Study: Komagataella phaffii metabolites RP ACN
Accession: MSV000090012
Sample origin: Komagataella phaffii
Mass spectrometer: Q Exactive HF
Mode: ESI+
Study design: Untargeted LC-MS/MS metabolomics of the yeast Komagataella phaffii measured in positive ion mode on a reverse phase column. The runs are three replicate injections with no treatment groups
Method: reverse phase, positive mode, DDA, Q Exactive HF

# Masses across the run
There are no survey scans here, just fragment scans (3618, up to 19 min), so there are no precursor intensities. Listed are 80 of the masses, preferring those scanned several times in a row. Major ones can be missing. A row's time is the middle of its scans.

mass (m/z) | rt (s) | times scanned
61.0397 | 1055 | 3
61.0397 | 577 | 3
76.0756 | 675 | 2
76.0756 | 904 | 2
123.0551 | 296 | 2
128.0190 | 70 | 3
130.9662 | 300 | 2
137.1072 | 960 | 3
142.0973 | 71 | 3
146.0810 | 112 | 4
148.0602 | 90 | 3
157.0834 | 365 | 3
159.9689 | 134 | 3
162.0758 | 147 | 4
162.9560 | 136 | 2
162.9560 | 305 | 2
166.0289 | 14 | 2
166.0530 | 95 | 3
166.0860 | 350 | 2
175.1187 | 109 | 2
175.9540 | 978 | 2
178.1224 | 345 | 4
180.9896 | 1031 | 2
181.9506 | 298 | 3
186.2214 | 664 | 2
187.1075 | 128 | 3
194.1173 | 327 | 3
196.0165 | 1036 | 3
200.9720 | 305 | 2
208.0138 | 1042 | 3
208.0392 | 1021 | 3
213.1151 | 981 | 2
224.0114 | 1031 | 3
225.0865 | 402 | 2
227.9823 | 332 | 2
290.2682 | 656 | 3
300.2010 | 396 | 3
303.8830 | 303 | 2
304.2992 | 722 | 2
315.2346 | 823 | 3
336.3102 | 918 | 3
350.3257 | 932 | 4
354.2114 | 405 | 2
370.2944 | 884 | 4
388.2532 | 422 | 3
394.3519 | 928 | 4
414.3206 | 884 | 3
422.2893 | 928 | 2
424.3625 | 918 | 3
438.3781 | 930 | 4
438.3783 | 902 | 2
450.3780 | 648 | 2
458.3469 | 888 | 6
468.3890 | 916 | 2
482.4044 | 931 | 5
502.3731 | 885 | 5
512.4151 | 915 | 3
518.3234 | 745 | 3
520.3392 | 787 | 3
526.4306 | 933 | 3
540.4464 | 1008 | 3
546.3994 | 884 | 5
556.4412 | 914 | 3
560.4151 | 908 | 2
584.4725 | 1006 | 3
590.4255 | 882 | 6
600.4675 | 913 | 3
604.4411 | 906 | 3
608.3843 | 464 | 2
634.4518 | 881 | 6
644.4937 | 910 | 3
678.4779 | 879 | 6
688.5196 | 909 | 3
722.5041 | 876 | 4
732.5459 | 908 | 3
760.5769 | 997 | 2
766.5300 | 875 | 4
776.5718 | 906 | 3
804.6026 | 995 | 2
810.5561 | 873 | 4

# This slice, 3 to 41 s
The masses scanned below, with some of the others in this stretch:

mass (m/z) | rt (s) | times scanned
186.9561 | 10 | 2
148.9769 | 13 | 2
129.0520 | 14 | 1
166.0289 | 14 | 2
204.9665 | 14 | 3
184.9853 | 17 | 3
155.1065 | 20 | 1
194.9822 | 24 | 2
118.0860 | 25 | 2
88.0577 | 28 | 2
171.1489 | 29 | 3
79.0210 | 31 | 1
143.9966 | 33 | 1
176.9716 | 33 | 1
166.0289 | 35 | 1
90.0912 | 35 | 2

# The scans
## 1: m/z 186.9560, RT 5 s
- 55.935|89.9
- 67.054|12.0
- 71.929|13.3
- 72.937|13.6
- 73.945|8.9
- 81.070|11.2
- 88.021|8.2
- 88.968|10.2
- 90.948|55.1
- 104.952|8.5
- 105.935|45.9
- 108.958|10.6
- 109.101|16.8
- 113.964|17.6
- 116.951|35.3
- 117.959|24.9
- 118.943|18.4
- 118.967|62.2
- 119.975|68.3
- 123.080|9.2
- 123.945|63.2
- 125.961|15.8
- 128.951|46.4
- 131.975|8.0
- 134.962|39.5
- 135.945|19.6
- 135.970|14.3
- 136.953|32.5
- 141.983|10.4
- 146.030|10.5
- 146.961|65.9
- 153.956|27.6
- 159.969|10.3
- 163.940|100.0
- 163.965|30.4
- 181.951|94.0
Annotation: Reads as inorganic or metal-containing ion. Estimated probability 0.80.

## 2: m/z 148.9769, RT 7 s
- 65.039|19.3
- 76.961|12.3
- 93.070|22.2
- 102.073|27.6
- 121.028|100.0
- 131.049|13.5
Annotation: No formula scored well. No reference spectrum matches.

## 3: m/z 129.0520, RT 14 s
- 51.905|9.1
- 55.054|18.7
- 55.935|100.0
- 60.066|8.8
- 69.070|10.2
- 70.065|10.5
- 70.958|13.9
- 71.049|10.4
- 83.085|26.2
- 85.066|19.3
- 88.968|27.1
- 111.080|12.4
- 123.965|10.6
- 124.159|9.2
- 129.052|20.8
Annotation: No formula scored well. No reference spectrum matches.

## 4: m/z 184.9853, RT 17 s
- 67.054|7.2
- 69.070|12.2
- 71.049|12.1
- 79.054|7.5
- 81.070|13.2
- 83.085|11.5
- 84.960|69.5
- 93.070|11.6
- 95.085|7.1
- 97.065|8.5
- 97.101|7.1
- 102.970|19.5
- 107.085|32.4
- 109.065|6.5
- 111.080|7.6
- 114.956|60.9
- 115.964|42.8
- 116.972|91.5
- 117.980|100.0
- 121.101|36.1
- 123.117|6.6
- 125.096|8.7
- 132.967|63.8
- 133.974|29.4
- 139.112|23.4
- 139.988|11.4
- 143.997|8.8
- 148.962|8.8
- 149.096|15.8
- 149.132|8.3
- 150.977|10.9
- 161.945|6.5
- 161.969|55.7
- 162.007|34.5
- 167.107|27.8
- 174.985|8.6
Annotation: Reads as inorganic or metal-containing ion. A better scan would help confirm this. Estimated probability 0.78.

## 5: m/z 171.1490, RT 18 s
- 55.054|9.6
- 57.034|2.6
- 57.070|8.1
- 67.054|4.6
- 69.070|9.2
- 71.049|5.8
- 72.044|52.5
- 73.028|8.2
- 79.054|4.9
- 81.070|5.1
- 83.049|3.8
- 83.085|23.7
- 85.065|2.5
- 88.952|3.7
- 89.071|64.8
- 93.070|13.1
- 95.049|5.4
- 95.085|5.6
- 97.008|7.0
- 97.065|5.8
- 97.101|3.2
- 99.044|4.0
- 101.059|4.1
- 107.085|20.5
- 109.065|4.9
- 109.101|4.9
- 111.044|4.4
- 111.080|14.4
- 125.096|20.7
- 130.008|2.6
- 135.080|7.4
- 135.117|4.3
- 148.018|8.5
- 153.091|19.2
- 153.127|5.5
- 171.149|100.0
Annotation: Tentatively 3-Cyclohexyl-1,1-dimethylurea, CN(C)C(=O)NC1CCCCC1 (C9H18N2O, [M+H]+). Estimated probability 0.52.
Annotated peaks: 55.054: C4H7+ | 57.070: C4H9+ | 67.054: C5H7+ | 69.070: C5H9+ | 71.049: C4H7O+ | 72.044: C3H6NO+ (loss of C6H13N) | 79.054: C6H7+ | 81.070: C6H9+ (loss of C3H10N2O) | 83.049: C5H7O+ (loss of C4H12N2) | 83.085: C6H11+ (loss of C3H8N2O) | 89.071: C3H9N2O+ (loss of C6H10) | 93.070: C7H9+ | 95.085: C7H11+ (loss of C2H8N2O) | 97.065: C6H9O+ (loss of C3H10N2) | 97.101: C7H13+ (loss of C2H6N2O) | 107.085: C8H11+ | 109.101: C8H13+ (loss of CH6N2O) | 111.080: C7H11O+ (loss of C2H8N2) | 125.096: C8H13O+ (loss of CH6N2) | 171.149: C9H19N2O+ (precursor)
Structure candidates for C9H18N2O [M+H]+, most likely first: 3-Cyclohexyl-1,1-dimethylurea, CN(C)C(=O)NC1CCCCC1, p=52% | N,N,4,4,6-pentamethyl-5,6-dihydro-1,3-oxazin-2-amine, CC1CC(C)(C)N=C(N(C)C)O1, p=4% | other, p=44%

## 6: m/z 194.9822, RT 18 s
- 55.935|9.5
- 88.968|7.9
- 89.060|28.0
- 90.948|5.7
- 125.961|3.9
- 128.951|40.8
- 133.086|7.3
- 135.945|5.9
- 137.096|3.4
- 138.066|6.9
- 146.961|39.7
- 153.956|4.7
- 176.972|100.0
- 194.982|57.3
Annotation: Reads as inorganic or metal-containing ion. Estimated probability 0.80.

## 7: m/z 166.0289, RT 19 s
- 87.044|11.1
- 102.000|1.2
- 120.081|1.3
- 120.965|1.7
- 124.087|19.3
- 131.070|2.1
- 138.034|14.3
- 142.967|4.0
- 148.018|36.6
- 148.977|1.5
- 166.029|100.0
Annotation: Losses from the precursor: H2O to 148.018, CO to 138.034. Small ions: 87.044 C4H7O2+. No formula scored well. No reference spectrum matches.

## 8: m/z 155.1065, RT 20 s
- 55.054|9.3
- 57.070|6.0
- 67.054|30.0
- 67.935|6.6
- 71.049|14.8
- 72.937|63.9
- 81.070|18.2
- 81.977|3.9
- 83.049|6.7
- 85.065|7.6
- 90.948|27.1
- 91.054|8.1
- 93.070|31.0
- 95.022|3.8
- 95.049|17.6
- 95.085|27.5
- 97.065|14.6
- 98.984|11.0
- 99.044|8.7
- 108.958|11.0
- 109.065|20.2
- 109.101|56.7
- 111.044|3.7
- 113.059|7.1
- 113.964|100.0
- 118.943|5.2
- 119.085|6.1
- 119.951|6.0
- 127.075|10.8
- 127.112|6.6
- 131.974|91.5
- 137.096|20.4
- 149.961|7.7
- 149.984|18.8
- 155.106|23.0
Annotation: Likely formula C9H14O2 ([M+H]+, ion C9H15O2+).

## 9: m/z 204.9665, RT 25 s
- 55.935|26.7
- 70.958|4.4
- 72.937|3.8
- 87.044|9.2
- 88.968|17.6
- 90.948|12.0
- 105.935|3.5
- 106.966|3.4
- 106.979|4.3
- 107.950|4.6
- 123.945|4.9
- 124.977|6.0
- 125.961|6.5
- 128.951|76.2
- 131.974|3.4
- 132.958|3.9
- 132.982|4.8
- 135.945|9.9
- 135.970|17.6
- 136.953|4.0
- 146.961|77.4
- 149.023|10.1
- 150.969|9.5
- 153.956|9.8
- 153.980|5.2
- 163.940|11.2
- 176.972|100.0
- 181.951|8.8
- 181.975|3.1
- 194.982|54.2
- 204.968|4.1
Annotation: Reads as inorganic or metal-containing ion. Estimated probability 0.80.

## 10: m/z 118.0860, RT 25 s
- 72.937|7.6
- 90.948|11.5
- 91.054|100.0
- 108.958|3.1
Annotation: Ion formula probably C5H12NO2+. Much of the strong signal is not assigned to this ion.

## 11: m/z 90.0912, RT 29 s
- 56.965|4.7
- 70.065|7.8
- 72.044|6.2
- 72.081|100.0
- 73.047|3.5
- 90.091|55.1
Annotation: [M+H]+ of C4H11NO; a weak lead is Dimethylethanolamine, CN(C)CCO or something close to it. Estimated probability 0.52. Likely class: Organonitrogen compounds.
Annotated peaks: 72.081: C4H10N+ (loss of H2O) | 90.091: C4H12NO+ (precursor)
Structure candidates for C4H11NO [M+H]+, most likely first: Dimethylethanolamine, CN(C)CCO, p=45% | other, p=55%

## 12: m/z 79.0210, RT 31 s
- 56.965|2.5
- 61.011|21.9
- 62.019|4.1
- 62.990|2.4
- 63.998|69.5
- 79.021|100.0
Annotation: [M+H]+ of C2H6OS; probably Dimethyl sulfoxide, C[S+](C)[O-] or a near isomer. Estimated probability 0.78.
Annotated peaks: 61.011: C2H5S+ (loss of H2O) | 79.021: C2H7OS+ (precursor)
Structure candidates for C2H6OS [M+H]+, most likely first: Dimethyl sulfoxide, C[S+](C)[O-], p=39% | other, p=61%

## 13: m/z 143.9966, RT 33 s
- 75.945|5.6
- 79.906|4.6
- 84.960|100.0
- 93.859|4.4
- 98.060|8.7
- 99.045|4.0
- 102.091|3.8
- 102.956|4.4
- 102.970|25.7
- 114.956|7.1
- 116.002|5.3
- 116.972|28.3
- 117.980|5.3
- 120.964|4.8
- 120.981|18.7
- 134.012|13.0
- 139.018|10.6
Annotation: Reads as inorganic or metal-containing ion. Estimated probability 0.80.

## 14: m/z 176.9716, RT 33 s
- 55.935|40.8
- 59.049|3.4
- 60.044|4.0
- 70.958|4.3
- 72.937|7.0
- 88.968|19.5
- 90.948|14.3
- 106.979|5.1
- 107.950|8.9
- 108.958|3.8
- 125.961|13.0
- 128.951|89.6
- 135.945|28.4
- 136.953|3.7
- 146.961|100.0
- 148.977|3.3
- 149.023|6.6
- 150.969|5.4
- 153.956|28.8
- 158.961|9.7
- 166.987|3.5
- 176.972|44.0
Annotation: Reads as inorganic or metal-containing ion. Estimated probability 0.80.

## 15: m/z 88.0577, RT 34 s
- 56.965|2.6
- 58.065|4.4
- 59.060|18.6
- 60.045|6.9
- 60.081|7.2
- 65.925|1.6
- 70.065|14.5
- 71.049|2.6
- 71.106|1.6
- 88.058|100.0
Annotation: No formula scored well. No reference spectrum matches.

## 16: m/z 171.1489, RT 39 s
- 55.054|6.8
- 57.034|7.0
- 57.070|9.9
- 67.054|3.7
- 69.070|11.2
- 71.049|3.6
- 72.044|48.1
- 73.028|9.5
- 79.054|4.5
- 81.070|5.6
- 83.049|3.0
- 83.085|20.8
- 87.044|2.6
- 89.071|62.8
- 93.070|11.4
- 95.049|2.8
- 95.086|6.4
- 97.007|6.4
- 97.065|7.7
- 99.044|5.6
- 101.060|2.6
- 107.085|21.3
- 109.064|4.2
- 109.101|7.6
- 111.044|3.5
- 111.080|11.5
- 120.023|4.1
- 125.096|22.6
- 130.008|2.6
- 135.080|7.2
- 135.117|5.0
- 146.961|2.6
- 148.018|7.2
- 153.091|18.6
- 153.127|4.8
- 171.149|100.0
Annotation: Tentatively 3-Cyclohexyl-1,1-dimethylurea, CN(C)C(=O)NC1CCCCC1 (C9H18N2O, [M+H]+). Estimated probability 0.52.
Annotated peaks: 55.054: C4H7+ | 57.034: C3H5O+ | 57.070: C4H9+ | 67.054: C5H7+ | 69.070: C5H9+ | 71.049: C4H7O+ | 72.044: C3H6NO+ (loss of C6H13N) | 79.054: C6H7+ | 81.070: C6H9+ (loss of C3H10N2O) | 83.049: C5H7O+ (loss of C4H12N2) | 83.085: C6H11+ (loss of C3H8N2O) | 89.071: C3H9N2O+ (loss of C6H10) | 93.070: C7H9+ | 95.086: C7H11+ (loss of C2H8N2O) | 97.065: C6H9O+ (loss of C3H10N2) | 107.085: C8H11+ | 109.101: C8H13+ (loss of CH6N2O) | 111.080: C7H11O+ (loss of C2H8N2) | 125.096: C8H13O+ (loss of CH6N2) | 171.149: C9H19N2O+ (precursor)
Structure candidates for C9H18N2O [M+H]+, most likely first: 3-Cyclohexyl-1,1-dimethylurea, CN(C)C(=O)NC1CCCCC1, p=52% | N,N,4,4,6-pentamethyl-5,6-dihydro-1,3-oxazin-2-amine, CC1CC(C)(C)N=C(N(C)C)O1, p=4% | other, p=44%

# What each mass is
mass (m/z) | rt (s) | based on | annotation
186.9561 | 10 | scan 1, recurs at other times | probably an inorganic or metal-containing ion (perhaps background, or a peak's tail)
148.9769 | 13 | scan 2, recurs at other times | unassigned (perhaps background, or a peak's tail)
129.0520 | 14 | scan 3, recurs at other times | unassigned (perhaps background, or a peak's tail)
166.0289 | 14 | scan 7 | unassigned
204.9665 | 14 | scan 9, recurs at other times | probably an inorganic or metal-containing ion (perhaps background, or a peak's tail)
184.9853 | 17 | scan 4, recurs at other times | probably an inorganic or metal-containing ion (perhaps background, or a peak's tail)
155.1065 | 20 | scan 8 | probably C9H14O2 [M+H]+
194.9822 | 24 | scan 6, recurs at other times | probably an inorganic or metal-containing ion (perhaps background, or a peak's tail)
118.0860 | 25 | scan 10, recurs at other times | tentatively C5H12NO2+ (the spectrum may be mixed) (perhaps background, or a peak's tail)
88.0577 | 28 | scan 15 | unassigned
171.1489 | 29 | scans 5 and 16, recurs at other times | tentatively 3-Cyclohexyl-1,1-dimethylurea, C9H18N2O [M+H]+ (perhaps background, or a peak's tail)
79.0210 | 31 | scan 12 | likely Dimethyl sulfoxide or an isomer, C2H6OS [M+H]+, usually a lab contaminant
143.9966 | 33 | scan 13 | probably an inorganic or metal-containing ion
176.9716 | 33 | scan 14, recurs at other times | probably an inorganic or metal-containing ion (perhaps background, or a peak's tail)
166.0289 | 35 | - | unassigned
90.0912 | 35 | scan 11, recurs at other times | tentatively Dimethylethanolamine or an isomer, C4H11NO [M+H]+ (perhaps background, or a peak's tail)